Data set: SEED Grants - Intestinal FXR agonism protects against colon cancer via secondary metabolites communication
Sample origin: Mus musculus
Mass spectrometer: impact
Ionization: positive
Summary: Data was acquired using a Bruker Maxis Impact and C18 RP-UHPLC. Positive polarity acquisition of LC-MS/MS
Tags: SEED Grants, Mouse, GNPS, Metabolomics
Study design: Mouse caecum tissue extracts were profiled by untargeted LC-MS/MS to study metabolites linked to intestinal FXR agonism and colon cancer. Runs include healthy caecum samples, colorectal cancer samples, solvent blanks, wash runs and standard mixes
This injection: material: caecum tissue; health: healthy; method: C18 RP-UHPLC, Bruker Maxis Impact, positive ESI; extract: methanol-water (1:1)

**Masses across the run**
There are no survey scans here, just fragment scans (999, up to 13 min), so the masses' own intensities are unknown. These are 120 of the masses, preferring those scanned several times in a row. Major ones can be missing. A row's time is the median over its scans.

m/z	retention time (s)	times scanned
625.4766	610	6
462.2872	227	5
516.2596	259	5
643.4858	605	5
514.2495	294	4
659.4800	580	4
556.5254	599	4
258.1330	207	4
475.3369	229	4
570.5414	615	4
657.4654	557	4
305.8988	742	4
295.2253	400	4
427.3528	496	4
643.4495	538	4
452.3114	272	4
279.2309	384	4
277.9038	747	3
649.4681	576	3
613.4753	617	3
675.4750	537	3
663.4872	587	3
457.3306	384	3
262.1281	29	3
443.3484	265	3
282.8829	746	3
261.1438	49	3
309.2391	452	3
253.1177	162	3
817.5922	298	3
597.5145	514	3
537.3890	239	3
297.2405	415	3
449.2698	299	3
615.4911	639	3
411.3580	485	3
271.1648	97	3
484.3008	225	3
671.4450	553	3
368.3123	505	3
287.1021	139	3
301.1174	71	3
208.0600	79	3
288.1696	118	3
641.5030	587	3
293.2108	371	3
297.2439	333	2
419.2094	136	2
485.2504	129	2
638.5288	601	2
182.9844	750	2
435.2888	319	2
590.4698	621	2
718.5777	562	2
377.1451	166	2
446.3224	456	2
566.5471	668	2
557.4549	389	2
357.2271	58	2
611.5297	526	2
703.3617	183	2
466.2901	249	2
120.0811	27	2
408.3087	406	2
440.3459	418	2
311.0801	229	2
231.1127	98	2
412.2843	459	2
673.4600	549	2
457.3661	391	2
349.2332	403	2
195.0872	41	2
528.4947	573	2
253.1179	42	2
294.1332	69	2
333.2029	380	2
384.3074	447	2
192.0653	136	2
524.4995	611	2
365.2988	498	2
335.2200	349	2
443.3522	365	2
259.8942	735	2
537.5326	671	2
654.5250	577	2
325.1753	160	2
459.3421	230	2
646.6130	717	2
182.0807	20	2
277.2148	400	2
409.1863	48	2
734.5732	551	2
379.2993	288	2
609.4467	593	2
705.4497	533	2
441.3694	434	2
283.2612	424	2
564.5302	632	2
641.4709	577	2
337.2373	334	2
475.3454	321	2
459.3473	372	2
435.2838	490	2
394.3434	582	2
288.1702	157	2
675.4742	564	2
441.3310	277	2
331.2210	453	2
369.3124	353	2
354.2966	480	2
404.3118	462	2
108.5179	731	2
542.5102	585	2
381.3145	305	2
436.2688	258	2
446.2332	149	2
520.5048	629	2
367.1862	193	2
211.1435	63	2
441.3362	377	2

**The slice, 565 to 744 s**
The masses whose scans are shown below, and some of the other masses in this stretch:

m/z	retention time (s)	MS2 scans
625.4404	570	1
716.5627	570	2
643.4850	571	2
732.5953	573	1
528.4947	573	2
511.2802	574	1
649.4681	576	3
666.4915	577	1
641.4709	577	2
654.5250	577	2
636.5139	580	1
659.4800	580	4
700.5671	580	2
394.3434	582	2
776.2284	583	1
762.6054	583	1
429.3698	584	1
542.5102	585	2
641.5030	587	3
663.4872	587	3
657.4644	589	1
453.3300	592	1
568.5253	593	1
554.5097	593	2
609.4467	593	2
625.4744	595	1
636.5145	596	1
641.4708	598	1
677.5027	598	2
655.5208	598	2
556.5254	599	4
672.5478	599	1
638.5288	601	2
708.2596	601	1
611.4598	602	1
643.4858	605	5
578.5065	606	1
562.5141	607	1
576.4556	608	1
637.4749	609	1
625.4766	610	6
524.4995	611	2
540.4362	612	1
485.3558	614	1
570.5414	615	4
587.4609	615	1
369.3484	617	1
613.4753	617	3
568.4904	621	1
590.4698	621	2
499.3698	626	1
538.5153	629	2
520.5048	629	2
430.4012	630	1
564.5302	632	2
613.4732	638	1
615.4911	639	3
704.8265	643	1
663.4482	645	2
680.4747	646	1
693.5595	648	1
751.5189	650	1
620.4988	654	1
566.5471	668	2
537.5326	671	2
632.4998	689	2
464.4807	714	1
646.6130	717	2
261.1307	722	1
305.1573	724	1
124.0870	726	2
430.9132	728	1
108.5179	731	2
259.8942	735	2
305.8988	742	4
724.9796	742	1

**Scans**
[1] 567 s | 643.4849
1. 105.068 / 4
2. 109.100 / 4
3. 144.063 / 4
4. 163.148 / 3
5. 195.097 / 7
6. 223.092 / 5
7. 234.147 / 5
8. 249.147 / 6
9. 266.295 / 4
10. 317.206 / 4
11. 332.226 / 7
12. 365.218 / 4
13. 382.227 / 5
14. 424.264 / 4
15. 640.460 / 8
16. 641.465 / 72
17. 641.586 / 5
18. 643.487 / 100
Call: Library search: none. Candidate ion formulas, none certain: C35H67N2O8+, score 0.11.

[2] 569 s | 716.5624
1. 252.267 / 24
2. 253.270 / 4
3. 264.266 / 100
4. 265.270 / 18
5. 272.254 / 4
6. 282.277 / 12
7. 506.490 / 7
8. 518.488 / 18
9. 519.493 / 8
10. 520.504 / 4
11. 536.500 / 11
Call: Probably HexCer 34:1;O3, C40H77NO9, as [M+H]+.
Peak assignments:
  m/z 252.267 C17H34N+
  m/z 264.266 C18H34N+
  m/z 272.254 C16H34NO2+
  m/z 282.277 C18H36NO+
  m/z 506.490 C33H64NO2+
  m/z 518.488 C34H64NO2+
  m/z 520.504 C34H66NO2+
  m/z 536.500 C34H66NO3+

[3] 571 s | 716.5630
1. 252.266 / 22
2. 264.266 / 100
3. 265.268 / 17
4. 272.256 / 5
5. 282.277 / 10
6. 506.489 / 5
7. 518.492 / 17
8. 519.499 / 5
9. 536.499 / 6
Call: Probably HexCer 34:1;O3, C40H77NO9, as [M+H]+.
Peak assignments:
  m/z 252.266 C17H34N+
  m/z 264.266 C18H34N+
  m/z 272.256 C16H34NO2+
  m/z 282.277 C18H36NO+
  m/z 506.489 C33H64NO2+
  m/z 518.492 C34H64NO2+
  m/z 536.499 C34H66NO3+

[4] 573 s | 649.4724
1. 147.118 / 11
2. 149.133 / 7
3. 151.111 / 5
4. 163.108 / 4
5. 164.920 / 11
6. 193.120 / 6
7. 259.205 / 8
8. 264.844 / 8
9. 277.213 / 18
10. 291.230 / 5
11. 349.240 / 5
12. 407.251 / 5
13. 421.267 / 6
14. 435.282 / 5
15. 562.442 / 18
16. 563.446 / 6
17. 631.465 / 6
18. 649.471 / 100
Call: C35H66N2NaO7+; most likely C35H66N2O7 as [M+Na]+. No structure assigned. Likely class: Carboxylic acids and derivatives. This scan alone may not settle the call.
Possible structures for C35H66N2O7 [M+Na]+ (probability):
  CCCCCCCCCCCCCCC(=O)OC(CCCCCCC)CCCCCCC(=O)NCC(=O)NC(CO)C(=O)O, p=0.08
  CC(C)CCCCCCCCCCCC(=O)OC(CCCCCCCCCC(C)C)CC(=O)NCC(=O)NC(CO)C(=O)O (in silico), p=0.06
  NAGlySer 14:0/16:0, CCCCCCCCCCCCCC(=O)OC(CCCCCCCC)CCCCCCC(=O)NCC(=O)NC(CO)C(=O)O, p=0.06
  CC(C)CCCCCCCCCCC(=O)OC(CCCCCCCCCCC(C)C)CC(=O)NCC(=O)NC(CO)C(=O)O (in silico), p=0.04
  none of these, p=0.76
Peak assignments:
  m/z 147.118 C11H15+
  m/z 149.133 C11H17+
  m/z 151.111 C10H15O+
  m/z 407.251 C20H36N2NaO5+
  m/z 421.267 C21H38N2NaO5+
  m/z 435.282 C22H40N2NaO5+
  m/z 631.465 C35H64N2NaO6+ loss of H2O
  m/z 649.471 C35H66N2NaO7+ (precursor)

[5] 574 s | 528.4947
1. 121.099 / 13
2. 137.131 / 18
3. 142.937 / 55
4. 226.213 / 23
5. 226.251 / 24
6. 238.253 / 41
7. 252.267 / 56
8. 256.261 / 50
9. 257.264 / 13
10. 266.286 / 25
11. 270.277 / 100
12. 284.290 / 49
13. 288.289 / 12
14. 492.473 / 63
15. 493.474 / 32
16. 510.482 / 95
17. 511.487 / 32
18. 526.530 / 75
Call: C32H66NO4+; most likely C32H65NO4 as [M+H]+. No structure assigned. This scan alone may not settle the call.
Peak assignments:
  m/z 121.099 C9H13+
  m/z 137.131 C10H17+
  m/z 226.213 C14H28NO+
  m/z 226.251 C15H32N+
  m/z 238.253 C16H32N+
  m/z 252.267 C17H34N+
  m/z 256.261 C16H34NO+
  m/z 266.286 C18H36N+
  m/z 270.277 C17H36NO+
  m/z 288.289 C17H38NO2+
  m/z 492.473 C32H62NO2+ loss of 2 H2O
  m/z 510.482 C32H64NO3+ loss of H2O

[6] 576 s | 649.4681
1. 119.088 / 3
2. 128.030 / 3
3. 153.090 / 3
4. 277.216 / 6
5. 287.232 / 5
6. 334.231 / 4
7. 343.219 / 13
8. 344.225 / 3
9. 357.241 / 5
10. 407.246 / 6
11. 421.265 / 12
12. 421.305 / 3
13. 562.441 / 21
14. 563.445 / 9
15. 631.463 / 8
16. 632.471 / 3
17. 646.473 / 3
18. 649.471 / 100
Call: C35H66N2NaO7+; most likely C35H66N2O7 as [M+Na]+. No structure assigned. Likely class: Carboxylic acids and derivatives. This scan alone may not settle the call.
Possible structures for C35H66N2O7 [M+Na]+ (probability):
  CCCCCCCCCCCCCCC(=O)OC(CCCCCCC)CCCCCCC(=O)NCC(=O)NC(CO)C(=O)O, p=0.07
  CC(C)CCCCCCCCCCCC(=O)OC(CCCCCCCCCC(C)C)CC(=O)NCC(=O)NC(CO)C(=O)O (in silico), p=0.06
  NAGlySer 14:0/16:0, CCCCCCCCCCCCCC(=O)OC(CCCCCCCC)CCCCCCC(=O)NCC(=O)NC(CO)C(=O)O, p=0.05
  CC(C)CCCCCCCCCCC(=O)OC(CCCCCCCCCCC(C)C)CC(=O)NCC(=O)NC(CO)C(=O)O (in silico), p=0.04
  none of these, p=0.78
Peak assignments:
  m/z 128.030 C3H7NNaO3+
  m/z 334.231 C18H33NNaO3+
  m/z 407.246 C20H36N2NaO5+
  m/z 421.265 C21H38N2NaO5+
  m/z 631.463 C35H64N2NaO6+ loss of H2O
  m/z 649.471 C35H66N2NaO7+ (precursor)

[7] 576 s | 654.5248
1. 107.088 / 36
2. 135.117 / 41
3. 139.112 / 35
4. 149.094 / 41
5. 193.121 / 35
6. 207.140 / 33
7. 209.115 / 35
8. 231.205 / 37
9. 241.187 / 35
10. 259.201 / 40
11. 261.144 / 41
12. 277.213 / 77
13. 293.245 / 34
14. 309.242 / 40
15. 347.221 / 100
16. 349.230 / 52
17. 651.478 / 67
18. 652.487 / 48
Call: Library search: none. No formula scored well.

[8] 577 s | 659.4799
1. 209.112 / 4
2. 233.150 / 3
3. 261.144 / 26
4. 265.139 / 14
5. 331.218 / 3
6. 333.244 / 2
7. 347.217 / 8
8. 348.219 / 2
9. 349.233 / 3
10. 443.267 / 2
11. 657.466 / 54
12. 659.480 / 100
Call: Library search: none. Candidate ion formulas, none certain: C35H67N2O9+, score 0.16.

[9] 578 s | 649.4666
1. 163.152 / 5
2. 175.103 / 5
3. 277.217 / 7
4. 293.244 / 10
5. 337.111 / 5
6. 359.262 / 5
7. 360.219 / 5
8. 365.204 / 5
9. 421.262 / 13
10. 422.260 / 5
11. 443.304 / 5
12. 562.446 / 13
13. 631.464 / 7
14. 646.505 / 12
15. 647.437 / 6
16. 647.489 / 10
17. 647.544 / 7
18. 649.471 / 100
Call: Best ion formula, uncertain: C35H66N2NaO7+. This scan alone may not settle the call.
Possible structures for C35H66N2O7 [M+Na]+ (probability):
  CCCCCCCCCCCCCCC(=O)OC(CCCCCCC)CCCCCCC(=O)NCC(=O)NC(CO)C(=O)O, p=0.05
  CC(C)CCCCCCCCCCCC(=O)OC(CCCCCCCCCC(C)C)CC(=O)NCC(=O)NC(CO)C(=O)O (in silico), p=0.05
  NAGlySer 14:0/16:0, CCCCCCCCCCCCCC(=O)OC(CCCCCCCC)CCCCCCC(=O)NCC(=O)NC(CO)C(=O)O, p=0.04
  CC(C)CCCCCCCCCCC(=O)OC(CCCCCCCCCCC(C)C)CC(=O)NCC(=O)NC(CO)C(=O)O (in silico), p=0.03
  none of these, p=0.83
Peak assignments:
  m/z 277.217 C18H29O2+
  m/z 359.262 C20H36N2NaO2+
  m/z 365.204 C17H30N2NaO5+
  m/z 421.262 C21H38N2NaO5+
  m/z 443.304 C21H44N2NaO6+
  m/z 631.464 C35H64N2NaO6+ loss of H2O
  m/z 649.471 C35H66N2NaO7+ (precursor)

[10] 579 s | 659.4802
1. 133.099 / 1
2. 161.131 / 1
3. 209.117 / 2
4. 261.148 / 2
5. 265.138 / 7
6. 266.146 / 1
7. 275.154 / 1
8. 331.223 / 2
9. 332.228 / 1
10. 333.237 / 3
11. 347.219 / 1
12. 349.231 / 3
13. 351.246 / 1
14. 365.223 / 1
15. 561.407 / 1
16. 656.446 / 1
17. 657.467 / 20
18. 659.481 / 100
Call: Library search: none. Candidate ion formulas, none certain: C35H67N2O9+, score 0.31.

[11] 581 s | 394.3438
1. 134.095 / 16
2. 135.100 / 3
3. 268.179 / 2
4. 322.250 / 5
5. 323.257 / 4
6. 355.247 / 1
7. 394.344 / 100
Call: Likely DODPA, CC(C)(C)CC(C)(C)c1ccc(Nc2ccc(C(C)(C)CC(C)(C)C)cc2)cc1 (C28H43N, [M+H]+). Likely class: Benzene and substituted derivatives.
Possible structures for C28H43N [M+H]+ (probability):
  DODPA, CC(C)(C)CC(C)(C)c1ccc(Nc2ccc(C(C)(C)CC(C)(C)C)cc2)cc1, p=0.70
  CCCCCC(C)(C)c1ccc(Nc2ccc(C(C)(C)CCCCC)cc2)cc1, p=0.12
  CCC(C)(C)C(C)(C)c1ccc(Nc2ccc(C(C)(C)C(C)(C)CC)cc2)cc1, p=0.04
  none of these, p=0.14
Peak assignments:
  m/z 134.095 C9H12N+
  m/z 322.250 C23H32N+ (piece *C(C)(C)c1ccc(Nc2ccc(C(C)(C)CC(C)(C)C)cc2)cc1)
  m/z 394.344 C28H44N+ (precursor)

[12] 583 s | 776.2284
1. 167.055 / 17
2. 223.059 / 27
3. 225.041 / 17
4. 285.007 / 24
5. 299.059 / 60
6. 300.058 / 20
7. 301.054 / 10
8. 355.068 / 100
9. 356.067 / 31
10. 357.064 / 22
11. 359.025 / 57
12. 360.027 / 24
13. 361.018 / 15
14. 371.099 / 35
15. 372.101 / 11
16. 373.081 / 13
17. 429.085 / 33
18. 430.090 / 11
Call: Likely siloxane background ion.

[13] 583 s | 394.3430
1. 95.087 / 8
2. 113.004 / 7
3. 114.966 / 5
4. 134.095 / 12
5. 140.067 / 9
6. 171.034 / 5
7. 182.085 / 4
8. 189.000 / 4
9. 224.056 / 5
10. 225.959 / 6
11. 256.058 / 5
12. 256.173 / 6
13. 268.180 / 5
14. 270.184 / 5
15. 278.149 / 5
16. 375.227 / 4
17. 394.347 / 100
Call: Best ion formula, uncertain: C28H44N+. This scan alone may not settle the call.

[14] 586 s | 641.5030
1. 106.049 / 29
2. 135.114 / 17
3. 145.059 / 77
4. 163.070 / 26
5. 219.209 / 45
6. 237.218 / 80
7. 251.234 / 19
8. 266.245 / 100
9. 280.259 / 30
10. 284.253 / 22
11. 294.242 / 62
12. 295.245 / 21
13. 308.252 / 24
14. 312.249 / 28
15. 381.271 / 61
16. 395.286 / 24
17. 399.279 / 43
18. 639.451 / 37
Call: C36H69N2O7+; most likely C36H68N2O7 as [M+H]+. No structure assigned. Likely class: Carboxylic acids and derivatives.
Possible structures for C36H68N2O7 [M+H]+ (probability):
  CC(C)CCCCCCCCCCCC(=O)OC(CCCCCCCCCCC(C)C)CC(=O)NCC(=O)NC(CO)C(=O)O, p=0.09
  Topostin D (D640), CCCCCCCCCCCCCC(CC(=O)NCC(=O)NC(CO)C(=O)O)OC(=O)CCCCCCCCCCCC(C)C, p=0.09
  NAGlySer 15:0/16:0, CCCCCCCCCCCCCCC(=O)OC(CCCCCCCC)CCCCCCC(=O)NCC(=O)NC(CO)C(=O)O, p=0.05
  none of these, p=0.77
Peak assignments:
  m/z 106.049 C3H8NO3+
  m/z 145.059 C5H9N2O3+
  m/z 163.070 C5H11N2O4+
  m/z 219.209 C16H27+
  m/z 237.218 C16H29O+
  m/z 251.234 C17H31O+
  m/z 266.245 C17H32NO+
  m/z 280.259 C18H34NO+
  m/z 294.242 C18H32NO2+
  m/z 312.249 C18H34NO3+
  m/z 399.279 C21H39N2O5+

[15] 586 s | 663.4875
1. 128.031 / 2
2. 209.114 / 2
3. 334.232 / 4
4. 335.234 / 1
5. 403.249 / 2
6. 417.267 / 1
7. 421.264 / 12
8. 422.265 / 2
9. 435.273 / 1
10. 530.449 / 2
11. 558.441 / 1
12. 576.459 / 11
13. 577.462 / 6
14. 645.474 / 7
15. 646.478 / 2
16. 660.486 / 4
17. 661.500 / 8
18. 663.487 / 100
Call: Comes out with scan 14, and together they fit one molecule, C36H68N2O7, as [M+H]+ there and [M+Na]+ here. Tentatively Topostin D (D640), CCCCCCCCCCCCCC(CC(=O)NCC(=O)NC(CO)C(=O)O)OC(=O)CCCCCCCCCCCC(C)C or a related isomer (C36H68N2O7, [M+Na]+). Likely class: Carboxylic acids and derivatives.
Peak assignments:
  m/z 128.031 C3H7NNaO3+
  m/z 403.249 C22H36NaO5+
  m/z 421.264 C21H38N2NaO5+
  m/z 435.273 C23H40NaO6+
  m/z 558.441 C33H61NNaO4+
  m/z 645.474 C36H66N2NaO6+ loss of H2O
  m/z 663.487 C36H68N2NaO7+ (precursor)

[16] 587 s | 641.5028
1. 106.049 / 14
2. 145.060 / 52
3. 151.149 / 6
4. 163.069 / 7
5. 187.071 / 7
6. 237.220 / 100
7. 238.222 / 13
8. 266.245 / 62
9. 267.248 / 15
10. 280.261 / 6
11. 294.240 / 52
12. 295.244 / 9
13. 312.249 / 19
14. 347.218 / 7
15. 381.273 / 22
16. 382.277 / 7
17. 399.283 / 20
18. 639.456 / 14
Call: Appears at about the same time as scan 15, and together they fit one molecule, C36H68N2O7, as [M+Na]+ there and [M+H]+ here. So this ion is probably C36H69N2O7+.
Possible structures for C36H68N2O7 [M+H]+ (probability):
  CC(C)CCCCCCCCCCCC(=O)OC(CCCCCCCCCCC(C)C)CC(=O)NCC(=O)NC(CO)C(=O)O, p=0.09
  Topostin D (D640), CCCCCCCCCCCCCC(CC(=O)NCC(=O)NC(CO)C(=O)O)OC(=O)CCCCCCCCCCCC(C)C, p=0.09
  NAGlySer 15:0/16:0, CCCCCCCCCCCCCCC(=O)OC(CCCCCCCC)CCCCCCC(=O)NCC(=O)NC(CO)C(=O)O, p=0.05
  none of these, p=0.77
Peak assignments:
  m/z 106.049 C3H8NO3+
  m/z 145.060 C5H9N2O3+
  m/z 151.149 C11H19+
  m/z 163.069 C5H11N2O4+
  m/z 187.071 C7H11N2O4+
  m/z 237.220 C16H29O+
  m/z 266.245 C17H32NO+
  m/z 280.261 C18H34NO+
  m/z 294.240 C18H32NO2+
  m/z 312.249 C18H34NO3+
  m/z 381.273 C21H37N2O4+
  m/z 399.283 C21H39N2O5+

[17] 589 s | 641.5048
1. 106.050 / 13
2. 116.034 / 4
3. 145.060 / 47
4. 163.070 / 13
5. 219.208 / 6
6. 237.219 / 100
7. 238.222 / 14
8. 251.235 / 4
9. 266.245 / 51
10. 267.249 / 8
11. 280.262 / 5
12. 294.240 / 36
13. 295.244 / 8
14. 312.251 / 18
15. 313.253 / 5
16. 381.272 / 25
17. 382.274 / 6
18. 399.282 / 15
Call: Elutes with scan 15, and together they fit one molecule, C36H68N2O7, as [M+Na]+ there and [M+H]+ here. So this ion is probably C36H69N2O7+.
Possible structures for C36H68N2O7 [M+H]+ (probability):
  Topostin D (D640), CCCCCCCCCCCCCC(CC(=O)NCC(=O)NC(CO)C(=O)O)OC(=O)CCCCCCCCCCCC(C)C, p=0.21
  CC(C)CCCCCCCCCCCC(=O)OC(CCCCCCCCCCC(C)C)CC(=O)NCC(=O)NC(CO)C(=O)O, p=0.20
  NAGlySer 15:0/16:0, CCCCCCCCCCCCCCC(=O)OC(CCCCCCCC)CCCCCCC(=O)NCC(=O)NC(CO)C(=O)O, p=0.13
  none of these, p=0.46
Peak assignments:
  m/z 106.050 C3H8NO3+
  m/z 116.034 C4H6NO3+
  m/z 145.060 C5H9N2O3+
  m/z 163.070 C5H11N2O4+
  m/z 237.219 C16H29O+
  m/z 251.235 C17H31O+
  m/z 266.245 C17H32NO+
  m/z 280.262 C18H34NO+
  m/z 294.240 C18H32NO2+
  m/z 312.251 C18H34NO3+
  m/z 381.272 C21H37N2O4+
  m/z 399.282 C21H39N2O5+

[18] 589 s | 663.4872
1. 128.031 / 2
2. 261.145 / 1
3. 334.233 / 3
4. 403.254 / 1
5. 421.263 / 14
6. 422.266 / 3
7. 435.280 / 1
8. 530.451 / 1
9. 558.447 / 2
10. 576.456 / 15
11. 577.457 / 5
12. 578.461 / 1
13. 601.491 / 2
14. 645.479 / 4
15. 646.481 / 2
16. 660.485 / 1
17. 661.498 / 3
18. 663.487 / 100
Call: Comes out with scan 14, and together they fit one molecule, C36H68N2O7, as [M+H]+ there and [M+Na]+ here. Tentatively Topostin D (D640), CCCCCCCCCCCCCC(CC(=O)NCC(=O)NC(CO)C(=O)O)OC(=O)CCCCCCCCCCCC(C)C or a related isomer (C36H68N2O7, [M+Na]+). Likely class: Carboxylic acids and derivatives.
Peak assignments:
  m/z 128.031 C3H7NNaO3+
  m/z 403.254 C21H36N2NaO4+
  m/z 421.263 C21H38N2NaO5+
  m/z 435.280 C22H40N2NaO5+
  m/z 601.491 C35H66N2NaO4+ loss of CH2O3
  m/z 645.479 C36H66N2NaO6+ loss of H2O
  m/z 663.487 C36H68N2NaO7+ (precursor)

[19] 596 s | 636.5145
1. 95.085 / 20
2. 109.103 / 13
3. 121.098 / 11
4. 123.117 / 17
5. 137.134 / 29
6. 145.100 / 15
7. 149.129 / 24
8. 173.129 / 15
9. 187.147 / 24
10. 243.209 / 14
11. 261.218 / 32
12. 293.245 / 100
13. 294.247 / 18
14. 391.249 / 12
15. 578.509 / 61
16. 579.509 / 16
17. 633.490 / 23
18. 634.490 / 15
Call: Best ion formula, uncertain: C38H70NO6+.
Peak assignments:
  m/z 95.085 C7H11+
  m/z 109.103 C8H13+
  m/z 123.117 C9H15+
  m/z 145.100 C11H13+
  m/z 187.147 C14H19+
  m/z 243.209 C18H27+
  m/z 261.218 C18H29O+
  m/z 293.245 C19H33O2+
  m/z 578.509 C36H68NO4+ loss of C2H2O2

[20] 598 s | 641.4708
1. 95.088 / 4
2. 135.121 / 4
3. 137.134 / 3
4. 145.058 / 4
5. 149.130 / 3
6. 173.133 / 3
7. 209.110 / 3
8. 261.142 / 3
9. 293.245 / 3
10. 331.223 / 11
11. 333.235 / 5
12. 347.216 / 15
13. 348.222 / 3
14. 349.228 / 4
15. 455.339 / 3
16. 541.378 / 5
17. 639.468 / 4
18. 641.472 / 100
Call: Best ion formula, uncertain: C38H66NaO6+. This ion alone may not settle the call.
Peak assignments:
  m/z 173.133 C13H17+
  m/z 261.142 C14H22NaO3+
  m/z 333.235 C19H34NaO3+
  m/z 347.216 C19H32NaO4+
  m/z 455.339 C26H47O6+
  m/z 541.378 C32H54NaO5+

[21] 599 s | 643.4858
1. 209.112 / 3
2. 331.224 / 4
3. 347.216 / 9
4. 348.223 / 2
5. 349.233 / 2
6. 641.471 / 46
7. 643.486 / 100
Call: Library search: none. Candidate ion formulas, none certain: C35H67N2O8+, score 0.09.

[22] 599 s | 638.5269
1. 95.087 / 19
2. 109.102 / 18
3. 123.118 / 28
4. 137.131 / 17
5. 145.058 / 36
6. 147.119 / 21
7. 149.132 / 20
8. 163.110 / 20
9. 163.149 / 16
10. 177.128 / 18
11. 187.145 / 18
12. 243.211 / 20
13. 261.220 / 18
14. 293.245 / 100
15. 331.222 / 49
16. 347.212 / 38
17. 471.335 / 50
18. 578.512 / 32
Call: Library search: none. No formula scored well. Neutral losses: C2H4O2 to 578.512. Low-mass fragments fit 163.149 C12H19+, 123.118 C9H15+, 109.102 C8H13+, 95.087 C7H11+.

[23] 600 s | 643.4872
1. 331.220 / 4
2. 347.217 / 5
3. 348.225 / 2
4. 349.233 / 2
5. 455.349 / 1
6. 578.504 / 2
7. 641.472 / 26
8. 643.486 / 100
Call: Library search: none. Candidate ion formulas, none certain: C35H67N2O8+, score 0.09.

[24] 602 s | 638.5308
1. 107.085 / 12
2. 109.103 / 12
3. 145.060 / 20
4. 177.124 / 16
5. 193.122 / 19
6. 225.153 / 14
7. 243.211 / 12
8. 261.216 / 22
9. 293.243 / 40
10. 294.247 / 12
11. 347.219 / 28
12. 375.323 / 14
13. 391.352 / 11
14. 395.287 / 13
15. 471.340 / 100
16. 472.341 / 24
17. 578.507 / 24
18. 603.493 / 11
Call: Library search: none. No formula scored well. Neutral losses: H2O + NH3 to 603.493, C2H4O2 to 578.507.

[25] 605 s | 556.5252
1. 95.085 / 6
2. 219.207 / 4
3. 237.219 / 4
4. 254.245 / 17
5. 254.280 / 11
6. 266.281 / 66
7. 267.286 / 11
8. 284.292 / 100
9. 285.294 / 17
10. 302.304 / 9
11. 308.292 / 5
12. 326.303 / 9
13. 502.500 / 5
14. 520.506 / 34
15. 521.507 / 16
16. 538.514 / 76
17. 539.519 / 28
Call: Probably Cer 34:0;O3, C34H69NO4, as [M+H]+.
Peak assignments:
  m/z 95.085 C7H11+
  m/z 237.219 C16H29O+
  m/z 254.245 C16H32NO+
  m/z 266.281 C18H36N+
  m/z 284.292 C18H38NO+
  m/z 302.304 C18H40NO2+
  m/z 326.303 C20H40NO2+
  m/z 502.500 C34H64NO+ loss of 3 H2O
  m/z 520.506 C34H66NO2+ loss of 2 H2O
  m/z 538.514 C34H68NO3+ loss of H2O

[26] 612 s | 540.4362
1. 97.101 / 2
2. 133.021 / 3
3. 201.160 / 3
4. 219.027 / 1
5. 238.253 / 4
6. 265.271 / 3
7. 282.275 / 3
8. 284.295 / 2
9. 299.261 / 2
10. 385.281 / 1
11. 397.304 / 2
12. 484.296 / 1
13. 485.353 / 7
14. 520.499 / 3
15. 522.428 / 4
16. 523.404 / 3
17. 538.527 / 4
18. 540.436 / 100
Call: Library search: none. No formula scored well. Neutral losses: H2O to 522.428. Low-mass fragments fit 97.101 C7H13+.

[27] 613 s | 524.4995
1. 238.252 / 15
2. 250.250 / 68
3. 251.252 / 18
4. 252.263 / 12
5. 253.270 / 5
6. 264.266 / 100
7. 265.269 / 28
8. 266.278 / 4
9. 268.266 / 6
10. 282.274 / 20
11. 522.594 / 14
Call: C33H66NO3+; most likely C33H65NO3 as [M+H]+. No structure assigned. Likely class: Sphingolipids. This scan alone may not settle the call.
Peak assignments:
  m/z 238.252 C16H32N+
  m/z 250.250 C17H32N+
  m/z 264.266 C18H34N+
  m/z 268.266 C17H34NO+

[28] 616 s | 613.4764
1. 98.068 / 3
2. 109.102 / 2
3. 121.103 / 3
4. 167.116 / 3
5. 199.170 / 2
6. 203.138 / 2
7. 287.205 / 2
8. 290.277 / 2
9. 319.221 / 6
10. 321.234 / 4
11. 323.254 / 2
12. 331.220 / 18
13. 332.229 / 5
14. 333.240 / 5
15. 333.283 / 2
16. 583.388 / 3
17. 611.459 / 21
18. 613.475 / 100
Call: Best ion formula, uncertain: C37H66NaO5+.

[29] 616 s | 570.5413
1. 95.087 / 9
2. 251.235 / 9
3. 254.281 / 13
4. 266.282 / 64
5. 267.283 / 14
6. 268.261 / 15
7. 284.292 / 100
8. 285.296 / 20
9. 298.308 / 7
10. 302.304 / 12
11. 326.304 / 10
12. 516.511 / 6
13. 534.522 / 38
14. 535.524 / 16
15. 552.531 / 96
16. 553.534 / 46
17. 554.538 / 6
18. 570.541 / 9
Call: A weak lead: Cer 35:0;O3, C35H71NO4, [M+H]+.
Peak assignments:
  m/z 95.087 C7H11+
  m/z 251.235 C17H31O+
  m/z 254.281 C17H36N+
  m/z 266.282 C18H36N+
  m/z 268.261 C17H34NO+
  m/z 284.292 C18H38NO+
  m/z 298.308 C19H40NO+
  m/z 302.304 C18H40NO2+
  m/z 326.304 C20H40NO2+
  m/z 516.511 C35H66NO+ loss of 3 H2O
  m/z 534.522 C35H68NO2+ loss of 2 H2O
  m/z 552.531 C35H70NO3+ loss of H2O
  m/z 570.541 C35H72NO4+ (precursor)

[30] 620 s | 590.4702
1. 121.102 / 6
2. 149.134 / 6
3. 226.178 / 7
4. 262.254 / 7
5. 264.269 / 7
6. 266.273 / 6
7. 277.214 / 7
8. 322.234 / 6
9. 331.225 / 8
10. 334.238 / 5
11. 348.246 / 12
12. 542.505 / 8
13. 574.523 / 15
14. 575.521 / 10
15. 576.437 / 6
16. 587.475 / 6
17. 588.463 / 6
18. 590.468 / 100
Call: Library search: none. No formula scored well. Low-mass fragments fit 121.102 C9H13+.

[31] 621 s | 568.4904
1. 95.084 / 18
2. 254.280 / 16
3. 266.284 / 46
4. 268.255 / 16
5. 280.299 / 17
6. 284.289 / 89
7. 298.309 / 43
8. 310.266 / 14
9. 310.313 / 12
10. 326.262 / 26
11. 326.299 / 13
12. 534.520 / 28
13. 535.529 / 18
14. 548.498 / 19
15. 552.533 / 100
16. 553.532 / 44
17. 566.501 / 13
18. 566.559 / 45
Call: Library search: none. No formula scored well.

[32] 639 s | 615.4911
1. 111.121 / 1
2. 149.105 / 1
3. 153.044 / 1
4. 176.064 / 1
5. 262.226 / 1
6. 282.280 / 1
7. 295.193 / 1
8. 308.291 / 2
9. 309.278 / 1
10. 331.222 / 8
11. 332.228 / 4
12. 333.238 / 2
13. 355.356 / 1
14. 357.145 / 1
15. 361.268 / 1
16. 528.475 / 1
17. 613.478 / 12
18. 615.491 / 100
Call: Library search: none. Candidate ion formulas, none certain: C34H67N2O7+, score 0.12.

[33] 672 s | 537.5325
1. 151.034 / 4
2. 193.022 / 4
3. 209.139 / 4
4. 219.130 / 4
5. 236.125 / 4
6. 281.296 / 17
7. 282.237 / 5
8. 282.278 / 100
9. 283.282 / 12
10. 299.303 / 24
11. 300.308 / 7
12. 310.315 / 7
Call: C34H69N2O2+; most likely C34H68N2O2 as [M+H]+. No structure assigned. This scan alone may not settle the call.
Possible structures for C34H68N2O2 [M+H]+ (probability):
  N-[2-(hexadecanoylamino)ethyl]hexadecanamide, CCCCCCCCCCCCCCCC(=O)NCCNC(=O)CCCCCCCCCCCCCCC, p=0.45
  none of these, p=0.55
Peak assignments:
  m/z 281.296 C18H37N2+
  m/z 282.278 C18H36NO+
  m/z 299.303 C18H39N2O+

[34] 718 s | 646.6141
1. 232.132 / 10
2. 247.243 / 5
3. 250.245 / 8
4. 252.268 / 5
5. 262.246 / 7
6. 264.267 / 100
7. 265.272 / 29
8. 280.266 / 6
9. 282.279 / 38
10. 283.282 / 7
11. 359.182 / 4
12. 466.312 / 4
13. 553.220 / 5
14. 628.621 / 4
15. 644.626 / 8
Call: C42H80NO3+; most likely C42H79NO3 as [M+H]+. No structure assigned. Likely class: Sphingolipids. This scan alone may not settle the call.
Peak assignments:
  m/z 247.243 C18H31+
  m/z 252.268 C17H34N+
  m/z 264.267 C18H34N+
  m/z 282.279 C18H36NO+

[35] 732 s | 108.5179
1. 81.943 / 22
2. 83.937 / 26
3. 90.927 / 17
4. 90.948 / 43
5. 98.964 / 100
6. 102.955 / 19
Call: Likely inorganic or metal-containing ion.

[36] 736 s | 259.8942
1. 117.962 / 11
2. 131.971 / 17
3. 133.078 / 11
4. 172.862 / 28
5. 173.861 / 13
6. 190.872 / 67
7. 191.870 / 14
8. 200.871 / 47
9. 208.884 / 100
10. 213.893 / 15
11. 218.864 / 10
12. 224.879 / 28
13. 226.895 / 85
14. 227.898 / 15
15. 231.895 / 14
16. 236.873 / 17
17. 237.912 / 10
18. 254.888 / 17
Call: Likely inorganic or metal-containing ion.

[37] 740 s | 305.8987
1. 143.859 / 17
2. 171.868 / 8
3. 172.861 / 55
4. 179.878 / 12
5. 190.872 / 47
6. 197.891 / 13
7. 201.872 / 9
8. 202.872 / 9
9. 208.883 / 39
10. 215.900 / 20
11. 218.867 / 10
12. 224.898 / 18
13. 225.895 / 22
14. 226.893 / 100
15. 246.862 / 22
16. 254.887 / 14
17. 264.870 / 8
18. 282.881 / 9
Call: Likely inorganic or metal-containing ion.

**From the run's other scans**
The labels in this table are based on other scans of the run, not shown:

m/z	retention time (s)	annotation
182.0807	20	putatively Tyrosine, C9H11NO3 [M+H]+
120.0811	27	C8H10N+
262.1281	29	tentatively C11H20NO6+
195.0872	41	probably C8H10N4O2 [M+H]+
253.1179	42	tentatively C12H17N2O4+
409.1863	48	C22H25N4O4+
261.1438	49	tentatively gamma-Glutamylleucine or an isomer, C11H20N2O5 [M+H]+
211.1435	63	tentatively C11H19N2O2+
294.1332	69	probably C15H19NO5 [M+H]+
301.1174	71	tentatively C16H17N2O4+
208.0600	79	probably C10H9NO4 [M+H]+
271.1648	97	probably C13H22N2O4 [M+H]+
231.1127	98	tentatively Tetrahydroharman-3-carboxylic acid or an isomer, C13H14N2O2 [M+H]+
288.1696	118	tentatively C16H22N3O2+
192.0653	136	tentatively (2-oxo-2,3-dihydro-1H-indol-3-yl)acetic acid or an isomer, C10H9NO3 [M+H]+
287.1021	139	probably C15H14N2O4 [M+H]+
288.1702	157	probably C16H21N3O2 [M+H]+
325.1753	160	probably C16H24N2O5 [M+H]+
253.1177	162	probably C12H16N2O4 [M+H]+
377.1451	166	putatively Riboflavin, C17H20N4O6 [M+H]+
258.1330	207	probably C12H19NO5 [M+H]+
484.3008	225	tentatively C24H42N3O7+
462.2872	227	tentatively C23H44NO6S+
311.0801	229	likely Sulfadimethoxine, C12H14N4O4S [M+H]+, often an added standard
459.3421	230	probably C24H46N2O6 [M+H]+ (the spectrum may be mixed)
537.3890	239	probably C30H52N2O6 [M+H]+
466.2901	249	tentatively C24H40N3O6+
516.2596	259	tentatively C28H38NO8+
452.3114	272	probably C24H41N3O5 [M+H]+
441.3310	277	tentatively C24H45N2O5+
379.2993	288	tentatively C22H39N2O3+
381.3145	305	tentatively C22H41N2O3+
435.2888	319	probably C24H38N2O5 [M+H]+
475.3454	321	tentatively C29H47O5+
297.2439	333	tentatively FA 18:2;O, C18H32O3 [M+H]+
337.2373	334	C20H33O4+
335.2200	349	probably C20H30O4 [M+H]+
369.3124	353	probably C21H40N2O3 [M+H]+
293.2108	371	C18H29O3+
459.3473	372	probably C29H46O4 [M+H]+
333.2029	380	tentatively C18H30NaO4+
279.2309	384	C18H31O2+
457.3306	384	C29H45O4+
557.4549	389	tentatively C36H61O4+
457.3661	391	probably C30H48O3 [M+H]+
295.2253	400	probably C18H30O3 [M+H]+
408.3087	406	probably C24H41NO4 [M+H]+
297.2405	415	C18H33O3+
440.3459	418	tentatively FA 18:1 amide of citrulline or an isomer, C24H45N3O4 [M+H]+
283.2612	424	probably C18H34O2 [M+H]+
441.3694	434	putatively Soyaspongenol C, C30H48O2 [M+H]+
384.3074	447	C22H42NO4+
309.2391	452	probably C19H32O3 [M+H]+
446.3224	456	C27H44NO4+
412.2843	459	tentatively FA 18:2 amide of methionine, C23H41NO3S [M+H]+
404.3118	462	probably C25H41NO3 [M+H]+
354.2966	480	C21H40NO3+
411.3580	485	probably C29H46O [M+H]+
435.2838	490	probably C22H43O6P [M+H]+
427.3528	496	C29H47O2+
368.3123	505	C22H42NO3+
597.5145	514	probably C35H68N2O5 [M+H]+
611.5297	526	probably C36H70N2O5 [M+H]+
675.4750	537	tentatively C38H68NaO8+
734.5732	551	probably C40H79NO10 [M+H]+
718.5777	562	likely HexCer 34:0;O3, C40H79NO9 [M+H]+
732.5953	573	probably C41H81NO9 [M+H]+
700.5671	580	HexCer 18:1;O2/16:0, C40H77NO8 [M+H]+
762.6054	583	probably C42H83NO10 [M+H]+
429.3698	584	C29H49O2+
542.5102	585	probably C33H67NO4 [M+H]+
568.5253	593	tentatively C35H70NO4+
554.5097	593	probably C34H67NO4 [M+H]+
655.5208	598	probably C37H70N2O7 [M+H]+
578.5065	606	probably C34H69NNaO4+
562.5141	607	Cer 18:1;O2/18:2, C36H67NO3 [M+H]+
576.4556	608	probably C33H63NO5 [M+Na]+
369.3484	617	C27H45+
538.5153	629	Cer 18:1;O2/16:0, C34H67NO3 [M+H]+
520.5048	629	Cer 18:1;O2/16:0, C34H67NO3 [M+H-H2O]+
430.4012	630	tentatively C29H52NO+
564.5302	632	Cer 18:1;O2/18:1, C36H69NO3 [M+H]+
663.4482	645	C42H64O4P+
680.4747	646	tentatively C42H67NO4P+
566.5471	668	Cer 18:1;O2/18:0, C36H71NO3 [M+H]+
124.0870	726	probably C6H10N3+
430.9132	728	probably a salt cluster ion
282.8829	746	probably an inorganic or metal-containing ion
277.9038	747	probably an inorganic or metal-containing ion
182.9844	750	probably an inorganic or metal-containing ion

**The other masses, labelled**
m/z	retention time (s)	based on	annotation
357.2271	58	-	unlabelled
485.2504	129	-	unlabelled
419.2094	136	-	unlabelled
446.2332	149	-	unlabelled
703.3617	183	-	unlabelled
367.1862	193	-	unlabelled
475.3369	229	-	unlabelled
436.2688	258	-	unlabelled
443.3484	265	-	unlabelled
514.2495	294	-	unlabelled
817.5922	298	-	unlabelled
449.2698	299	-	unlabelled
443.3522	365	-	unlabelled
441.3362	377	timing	probably [M+H-H2O]+ of the molecule that gives 459.3473 (C29H46O4)
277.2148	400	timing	probably [M+H-H2O]+ of the molecule that gives 295.2253 (C18H30O3)
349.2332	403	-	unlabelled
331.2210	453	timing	probably [M+Na]+ of the molecule that gives 309.2391 (C19H32O3)
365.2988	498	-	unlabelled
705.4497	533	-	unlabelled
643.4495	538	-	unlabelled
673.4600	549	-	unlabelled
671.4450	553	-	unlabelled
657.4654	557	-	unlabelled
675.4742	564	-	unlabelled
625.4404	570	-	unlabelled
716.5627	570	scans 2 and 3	likely HexCer 34:1;O3, C40H77NO9 [M+H]+
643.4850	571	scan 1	unlabelled
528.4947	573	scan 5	probably C32H65NO4 [M+H]+
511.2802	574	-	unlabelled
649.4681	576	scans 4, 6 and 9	probably C35H66N2O7 [M+Na]+
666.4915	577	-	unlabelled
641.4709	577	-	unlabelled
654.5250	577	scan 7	unlabelled
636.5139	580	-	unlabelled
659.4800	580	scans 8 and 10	unlabelled
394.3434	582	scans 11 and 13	likely DODPA, C28H43N [M+H]+, usually a lab contaminant
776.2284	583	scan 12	probably a siloxane background ion
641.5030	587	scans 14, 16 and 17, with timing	probably [M+H]+ of the molecule that gives 663.4872 (tentatively Topostin D (D640) or an isomer)
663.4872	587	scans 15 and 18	tentatively Topostin D (D640) or an isomer, C36H68N2O7 [M+Na]+
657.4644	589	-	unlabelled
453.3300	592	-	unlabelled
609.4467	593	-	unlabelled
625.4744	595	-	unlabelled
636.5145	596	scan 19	tentatively C38H70NO6+
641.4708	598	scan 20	tentatively C38H66NaO6+
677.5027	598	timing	probably [M+Na]+ of the molecule that gives 655.5208 (C37H70N2O7)
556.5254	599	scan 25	likely Cer 34:0;O3, C34H69NO4 [M+H]+
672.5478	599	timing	probably [M+NH4]+ of the molecule that gives 655.5208 (C37H70N2O7)
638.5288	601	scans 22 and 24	unlabelled
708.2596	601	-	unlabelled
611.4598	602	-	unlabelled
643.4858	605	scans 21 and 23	unlabelled
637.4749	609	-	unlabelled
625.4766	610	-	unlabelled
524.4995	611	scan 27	probably C33H65NO3 [M+H]+
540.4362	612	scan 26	unlabelled
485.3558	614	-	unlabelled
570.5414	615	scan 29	tentatively Cer 35:0;O3, C35H71NO4 [M+H]+
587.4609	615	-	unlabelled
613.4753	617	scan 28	tentatively C37H66NaO5+
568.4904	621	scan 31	unlabelled
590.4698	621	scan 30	unlabelled
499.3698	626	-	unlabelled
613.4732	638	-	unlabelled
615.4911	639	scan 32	unlabelled
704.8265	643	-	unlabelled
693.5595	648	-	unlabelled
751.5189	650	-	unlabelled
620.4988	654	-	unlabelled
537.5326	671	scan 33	probably C34H68N2O2 [M+H]+
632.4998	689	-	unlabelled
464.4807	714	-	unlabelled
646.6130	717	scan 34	probably C42H79NO3 [M+H]+
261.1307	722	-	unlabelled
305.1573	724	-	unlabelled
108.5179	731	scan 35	probably an inorganic or metal-containing ion
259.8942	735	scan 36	probably an inorganic or metal-containing ion
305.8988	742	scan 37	probably an inorganic or metal-containing ion
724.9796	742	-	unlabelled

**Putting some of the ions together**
- At 372 s, 2 masses probably come from one molecule, C29H46O4: 459.3473 [M+H]+ and 441.3362 [M+H-H2O]+.
- At 400 s, 2 masses probably come from one molecule, C18H30O3: 295.2253 [M+H]+ and 277.2148 [M+H-H2O]+.
- At 452 s, 2 masses probably come from one molecule, C19H32O3: 309.2391 [M+H]+ and 331.2210 [M+Na]+.
- At 587 s, 2 masses probably come from one molecule, tentatively Topostin D (D640) or an isomer (C36H68N2O7): 663.4872 [M+Na]+ and 641.5030 [M+H]+.
- At 598 s, 3 masses probably come from one molecule, C37H70N2O7: 655.5208 [M+H]+, 677.5027 [M+Na]+ and 672.5478 [M+NH4]+.